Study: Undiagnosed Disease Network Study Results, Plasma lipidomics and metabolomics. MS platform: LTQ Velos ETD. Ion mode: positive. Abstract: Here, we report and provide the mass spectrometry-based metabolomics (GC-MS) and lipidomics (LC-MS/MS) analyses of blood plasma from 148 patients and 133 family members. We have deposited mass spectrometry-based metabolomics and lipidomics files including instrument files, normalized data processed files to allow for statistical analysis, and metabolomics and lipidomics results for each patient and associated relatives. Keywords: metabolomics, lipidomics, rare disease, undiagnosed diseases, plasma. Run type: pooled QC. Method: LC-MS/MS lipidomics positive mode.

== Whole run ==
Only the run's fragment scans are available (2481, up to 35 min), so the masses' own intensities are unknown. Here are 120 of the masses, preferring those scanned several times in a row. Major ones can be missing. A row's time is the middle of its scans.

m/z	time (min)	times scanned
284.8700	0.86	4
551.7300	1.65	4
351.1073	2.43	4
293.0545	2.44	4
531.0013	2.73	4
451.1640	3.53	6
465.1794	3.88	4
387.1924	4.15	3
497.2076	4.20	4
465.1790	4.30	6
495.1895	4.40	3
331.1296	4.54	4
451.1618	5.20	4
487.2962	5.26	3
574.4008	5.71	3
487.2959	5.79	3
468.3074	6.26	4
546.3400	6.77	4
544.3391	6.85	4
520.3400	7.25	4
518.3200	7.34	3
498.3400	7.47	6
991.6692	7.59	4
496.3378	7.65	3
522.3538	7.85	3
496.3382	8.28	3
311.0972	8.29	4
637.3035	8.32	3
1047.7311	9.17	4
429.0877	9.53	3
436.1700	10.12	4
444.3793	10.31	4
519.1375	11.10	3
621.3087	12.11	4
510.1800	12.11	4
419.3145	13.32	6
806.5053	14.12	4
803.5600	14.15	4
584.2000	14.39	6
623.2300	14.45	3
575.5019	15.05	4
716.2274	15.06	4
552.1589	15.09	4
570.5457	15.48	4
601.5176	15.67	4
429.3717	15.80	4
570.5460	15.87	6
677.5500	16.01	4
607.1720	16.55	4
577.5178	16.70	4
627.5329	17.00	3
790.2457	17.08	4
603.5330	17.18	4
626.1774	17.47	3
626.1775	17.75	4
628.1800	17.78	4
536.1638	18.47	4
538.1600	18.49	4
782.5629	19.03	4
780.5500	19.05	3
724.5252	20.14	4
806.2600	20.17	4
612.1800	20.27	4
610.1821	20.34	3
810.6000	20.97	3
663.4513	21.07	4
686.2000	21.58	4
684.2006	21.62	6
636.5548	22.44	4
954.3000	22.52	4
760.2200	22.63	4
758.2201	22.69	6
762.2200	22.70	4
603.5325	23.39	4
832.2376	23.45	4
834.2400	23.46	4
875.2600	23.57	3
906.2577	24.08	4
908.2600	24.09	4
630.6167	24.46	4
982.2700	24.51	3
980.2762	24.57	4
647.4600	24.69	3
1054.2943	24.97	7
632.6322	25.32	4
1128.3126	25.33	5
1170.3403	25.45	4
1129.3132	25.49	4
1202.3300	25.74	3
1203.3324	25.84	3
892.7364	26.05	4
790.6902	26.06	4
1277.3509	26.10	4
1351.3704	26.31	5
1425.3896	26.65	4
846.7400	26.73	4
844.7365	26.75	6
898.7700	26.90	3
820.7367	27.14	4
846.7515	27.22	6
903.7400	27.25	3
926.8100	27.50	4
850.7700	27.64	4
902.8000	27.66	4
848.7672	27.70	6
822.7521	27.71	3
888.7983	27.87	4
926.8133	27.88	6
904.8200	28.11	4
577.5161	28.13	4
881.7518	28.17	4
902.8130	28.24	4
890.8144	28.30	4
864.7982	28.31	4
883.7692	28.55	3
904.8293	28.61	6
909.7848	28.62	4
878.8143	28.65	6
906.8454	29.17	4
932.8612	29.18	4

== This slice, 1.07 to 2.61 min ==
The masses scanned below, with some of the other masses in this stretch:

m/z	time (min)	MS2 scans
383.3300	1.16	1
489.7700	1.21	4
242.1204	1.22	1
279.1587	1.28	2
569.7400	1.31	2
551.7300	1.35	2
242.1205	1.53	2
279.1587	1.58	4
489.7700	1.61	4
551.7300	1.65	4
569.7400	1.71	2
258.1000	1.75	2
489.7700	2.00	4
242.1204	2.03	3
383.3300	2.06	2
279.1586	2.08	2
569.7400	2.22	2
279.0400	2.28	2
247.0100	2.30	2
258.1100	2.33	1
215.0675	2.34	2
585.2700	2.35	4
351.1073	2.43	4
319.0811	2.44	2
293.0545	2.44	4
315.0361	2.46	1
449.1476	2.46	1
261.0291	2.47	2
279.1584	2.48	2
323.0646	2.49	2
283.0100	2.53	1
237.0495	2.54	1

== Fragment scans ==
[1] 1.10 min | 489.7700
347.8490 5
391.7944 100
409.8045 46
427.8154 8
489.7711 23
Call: Reads as inorganic or metal-containing ion. Confidence 0.80.

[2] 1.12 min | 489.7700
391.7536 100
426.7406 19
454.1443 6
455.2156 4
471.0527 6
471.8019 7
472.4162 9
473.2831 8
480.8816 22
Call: Reads as inorganic or metal-containing ion. A better scan would help confirm this. Confidence 0.78.

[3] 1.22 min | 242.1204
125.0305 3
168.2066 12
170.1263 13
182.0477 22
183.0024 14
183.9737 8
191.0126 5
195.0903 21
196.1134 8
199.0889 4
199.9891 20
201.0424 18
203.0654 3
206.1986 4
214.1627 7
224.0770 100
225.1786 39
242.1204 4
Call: Ion formula probably C12H20NO2S+. A better scan would help confirm this. Some main peaks are unassigned, so the spectrum may be mixed.

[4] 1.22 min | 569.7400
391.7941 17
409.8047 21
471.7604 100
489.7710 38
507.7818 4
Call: Reads as inorganic or metal-containing ion. Confidence 0.80.

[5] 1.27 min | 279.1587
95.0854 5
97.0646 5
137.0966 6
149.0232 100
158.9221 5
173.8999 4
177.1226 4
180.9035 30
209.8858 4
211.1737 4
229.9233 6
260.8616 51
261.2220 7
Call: Likely formula C16H22O4 ([M+H]+, ion C16H23O4+). Confidence 0.85. Likely class: Benzene and substituted derivatives.
Fragment ions: 95.0854 C7H11+ (loss of C9H12O4); 97.0646 C6H9O+ (loss of C10H14O3); 137.0966 C9H13O+ (loss of C7H10O3); 149.0232 C8H5O3+ (loss of C8H18O)

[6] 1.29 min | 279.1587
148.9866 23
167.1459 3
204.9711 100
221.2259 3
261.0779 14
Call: Ion formula probably C16H23O4+. A better scan would help confirm this. Some main peaks are unassigned, so the spectrum may be mixed.

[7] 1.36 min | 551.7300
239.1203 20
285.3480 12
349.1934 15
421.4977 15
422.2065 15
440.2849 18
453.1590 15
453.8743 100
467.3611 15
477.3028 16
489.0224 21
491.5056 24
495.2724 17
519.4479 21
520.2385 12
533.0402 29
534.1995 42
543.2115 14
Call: Reads as inorganic or metal-containing ion. A better scan would help confirm this. Confidence 0.78.

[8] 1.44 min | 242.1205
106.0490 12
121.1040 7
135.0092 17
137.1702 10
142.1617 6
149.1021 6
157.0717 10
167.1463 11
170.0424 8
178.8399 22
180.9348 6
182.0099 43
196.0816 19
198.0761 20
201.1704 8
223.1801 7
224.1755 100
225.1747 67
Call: Ion formula probably C12H20NO2S+. A better scan would help confirm this. Some main peaks are unassigned, so the spectrum may be mixed.

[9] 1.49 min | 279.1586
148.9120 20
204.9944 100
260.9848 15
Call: Composition C16H23O4+; not identified further. A better scan would help confirm this. Some main peaks are unassigned, so the spectrum may be mixed.

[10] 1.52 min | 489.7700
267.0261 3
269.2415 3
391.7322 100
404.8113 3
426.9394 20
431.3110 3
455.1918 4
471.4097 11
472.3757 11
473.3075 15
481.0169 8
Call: Reads as inorganic or metal-containing ion. A better scan would help confirm this. Confidence 0.78.

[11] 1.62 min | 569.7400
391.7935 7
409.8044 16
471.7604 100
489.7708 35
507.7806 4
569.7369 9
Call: Reads as inorganic or metal-containing ion. Confidence 0.80.

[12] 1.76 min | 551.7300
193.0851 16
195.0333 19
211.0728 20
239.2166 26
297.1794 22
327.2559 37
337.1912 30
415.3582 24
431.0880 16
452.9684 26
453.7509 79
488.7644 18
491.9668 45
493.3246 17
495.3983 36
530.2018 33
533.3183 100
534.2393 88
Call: Reads as inorganic or metal-containing ion. A better scan would help confirm this. Confidence 0.78.

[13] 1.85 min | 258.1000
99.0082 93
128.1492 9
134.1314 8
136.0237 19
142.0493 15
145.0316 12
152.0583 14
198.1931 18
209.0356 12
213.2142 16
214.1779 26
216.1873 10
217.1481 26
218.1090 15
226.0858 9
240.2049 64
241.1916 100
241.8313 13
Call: No confident match or formula.

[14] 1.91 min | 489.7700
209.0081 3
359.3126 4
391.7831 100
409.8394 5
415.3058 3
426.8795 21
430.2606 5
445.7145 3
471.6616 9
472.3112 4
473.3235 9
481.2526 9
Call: Reads as inorganic or metal-containing ion. A better scan would help confirm this. Confidence 0.78.

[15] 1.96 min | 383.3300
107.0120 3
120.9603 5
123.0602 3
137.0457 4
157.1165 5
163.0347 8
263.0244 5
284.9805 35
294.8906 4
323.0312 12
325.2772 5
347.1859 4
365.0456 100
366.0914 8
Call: Ion formula probably C27H43O+. A better scan would help confirm this. Some main peaks are unassigned, so the spectrum may be mixed.

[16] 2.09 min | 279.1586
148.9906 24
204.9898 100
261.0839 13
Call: Composition C16H23O4+; not identified further. A better scan would help confirm this. Some main peaks are unassigned, so the spectrum may be mixed.

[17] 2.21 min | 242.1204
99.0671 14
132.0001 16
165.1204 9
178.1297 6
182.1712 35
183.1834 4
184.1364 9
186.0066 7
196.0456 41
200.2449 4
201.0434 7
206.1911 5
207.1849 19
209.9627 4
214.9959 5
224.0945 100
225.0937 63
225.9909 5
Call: Ion formula probably C12H20NO2S+. Some main peaks are unassigned, so the spectrum may be mixed.

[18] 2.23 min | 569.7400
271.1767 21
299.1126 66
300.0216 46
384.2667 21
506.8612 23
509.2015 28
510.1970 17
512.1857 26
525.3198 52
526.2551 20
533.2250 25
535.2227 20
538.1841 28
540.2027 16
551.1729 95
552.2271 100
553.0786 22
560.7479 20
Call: Reads as inorganic or metal-containing ion. A better scan would help confirm this. Confidence 0.78.

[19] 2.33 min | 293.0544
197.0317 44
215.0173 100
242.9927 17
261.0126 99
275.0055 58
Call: Reads as inorganic or metal-containing ion. A better scan would help confirm this. Confidence 0.78.

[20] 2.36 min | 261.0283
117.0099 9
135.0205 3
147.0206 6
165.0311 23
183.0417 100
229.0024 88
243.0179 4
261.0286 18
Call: Reads as metal adduct ion. Confidence 0.72.

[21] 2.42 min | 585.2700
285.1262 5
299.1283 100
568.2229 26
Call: Ion formula probably C33H37N4O6+. A better scan would help confirm this. Confidence 0.69.
Fragment ions: 285.1262 C21H17O+

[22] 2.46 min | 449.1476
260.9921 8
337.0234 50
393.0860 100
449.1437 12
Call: Precursor loses C4H8 to 393.0860. Formula candidates: C20H25N4O6S+ 0.58. If right, neutral C20H24N4O6S, [M+H]+. Assuming C20H25N4O6S+: peaks explained: 393.0860 C16H17N4O6S+, 337.0234 C12H9N4O6S+, 260.9921 C6H5N4O6S+.

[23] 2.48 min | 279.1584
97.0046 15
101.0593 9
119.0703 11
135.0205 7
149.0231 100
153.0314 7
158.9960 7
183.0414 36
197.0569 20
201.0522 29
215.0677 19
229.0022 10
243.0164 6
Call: Ion formula probably C16H23O4+.

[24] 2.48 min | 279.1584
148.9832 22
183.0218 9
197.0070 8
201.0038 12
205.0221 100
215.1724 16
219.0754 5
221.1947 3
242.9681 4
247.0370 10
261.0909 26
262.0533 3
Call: Composition C16H23O4+; not identified further. A better scan would help confirm this. Some main peaks are unassigned, so the spectrum may be mixed.

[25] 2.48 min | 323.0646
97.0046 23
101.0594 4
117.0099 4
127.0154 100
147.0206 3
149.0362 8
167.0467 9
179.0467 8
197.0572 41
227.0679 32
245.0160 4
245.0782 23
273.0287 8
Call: Ion formula probably C8H21O9P2+. Confidence 0.63.
Fragment ions: 97.0046 CH6O3P+; 127.0154 C2H8O4P+ (loss of C6H13O5P); 149.0362 C5H10O3P+; 167.0467 C5H12O4P+ (loss of C3H9O5P); 179.0467 C6H12O4P+; 197.0572 C6H14O5P+ (loss of C2H7O4P); 227.0679 C7H16O6P+ (loss of CH5O3P); 273.0287 C7H15O7P2+

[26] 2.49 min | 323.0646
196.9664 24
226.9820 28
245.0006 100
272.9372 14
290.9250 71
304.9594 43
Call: Reads as inorganic or metal-containing ion. Confidence 0.65.

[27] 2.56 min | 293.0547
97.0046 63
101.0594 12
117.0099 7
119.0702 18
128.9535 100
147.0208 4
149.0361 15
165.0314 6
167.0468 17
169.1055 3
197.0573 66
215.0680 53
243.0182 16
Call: Reads as inorganic or metal-containing ion. A better scan would help confirm this. Confidence 0.78.

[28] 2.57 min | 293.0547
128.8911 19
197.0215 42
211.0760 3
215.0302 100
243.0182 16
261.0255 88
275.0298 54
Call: Reads as inorganic or metal-containing ion. A better scan would help confirm this. Confidence 0.78.

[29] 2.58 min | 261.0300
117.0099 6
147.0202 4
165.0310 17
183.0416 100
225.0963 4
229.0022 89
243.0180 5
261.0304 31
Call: Reads as metal adduct ion. Confidence 0.72.

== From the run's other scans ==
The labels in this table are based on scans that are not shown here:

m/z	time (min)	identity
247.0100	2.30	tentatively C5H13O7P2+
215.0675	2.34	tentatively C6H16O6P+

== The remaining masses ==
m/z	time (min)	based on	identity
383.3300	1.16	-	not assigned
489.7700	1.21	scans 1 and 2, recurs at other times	probably an inorganic or metal-containing ion (perhaps background, or a peak's tail)
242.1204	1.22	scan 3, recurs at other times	tentatively C12H20NO2S+ (the spectrum may be mixed) (perhaps background, or a peak's tail)
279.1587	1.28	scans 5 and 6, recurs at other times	probably C16H22O4 [M+H]+ (perhaps background, or a peak's tail)
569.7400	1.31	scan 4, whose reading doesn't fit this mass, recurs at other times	not assigned (perhaps background, or a peak's tail)
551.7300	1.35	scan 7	probably an inorganic or metal-containing ion
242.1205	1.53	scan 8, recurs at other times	tentatively C12H20NO2S+ (the spectrum may be mixed) (perhaps background, or a peak's tail)
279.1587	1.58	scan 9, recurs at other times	probably C16H23O4+ (the spectrum may be mixed) (perhaps background, or a peak's tail)
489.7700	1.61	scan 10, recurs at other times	probably an inorganic or metal-containing ion (perhaps background, or a peak's tail)
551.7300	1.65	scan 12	probably an inorganic or metal-containing ion
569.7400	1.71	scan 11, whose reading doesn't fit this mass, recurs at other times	not assigned (perhaps background, or a peak's tail)
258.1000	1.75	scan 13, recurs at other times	not assigned (perhaps background, or a peak's tail)
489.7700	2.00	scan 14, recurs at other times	probably an inorganic or metal-containing ion (perhaps background, or a peak's tail)
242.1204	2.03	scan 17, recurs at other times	tentatively C12H20NO2S+ (the spectrum may be mixed) (perhaps background, or a peak's tail)
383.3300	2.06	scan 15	tentatively C27H43O+ (the spectrum may be mixed)
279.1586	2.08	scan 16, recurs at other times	probably C16H23O4+ (the spectrum may be mixed) (perhaps background, or a peak's tail)
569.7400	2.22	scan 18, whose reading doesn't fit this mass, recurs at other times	not assigned (perhaps background, or a peak's tail)
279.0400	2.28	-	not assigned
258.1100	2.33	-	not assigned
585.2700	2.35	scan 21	tentatively C33H37N4O6+
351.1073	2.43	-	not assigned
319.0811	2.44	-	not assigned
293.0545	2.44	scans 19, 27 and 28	probably an inorganic or metal-containing ion
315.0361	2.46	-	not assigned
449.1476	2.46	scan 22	not assigned
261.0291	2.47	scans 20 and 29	probably a metal adduct ion
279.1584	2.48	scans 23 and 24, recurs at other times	tentatively C16H23O4+ (perhaps background, or a peak's tail)
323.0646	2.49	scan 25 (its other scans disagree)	tentatively C8H21O9P2+
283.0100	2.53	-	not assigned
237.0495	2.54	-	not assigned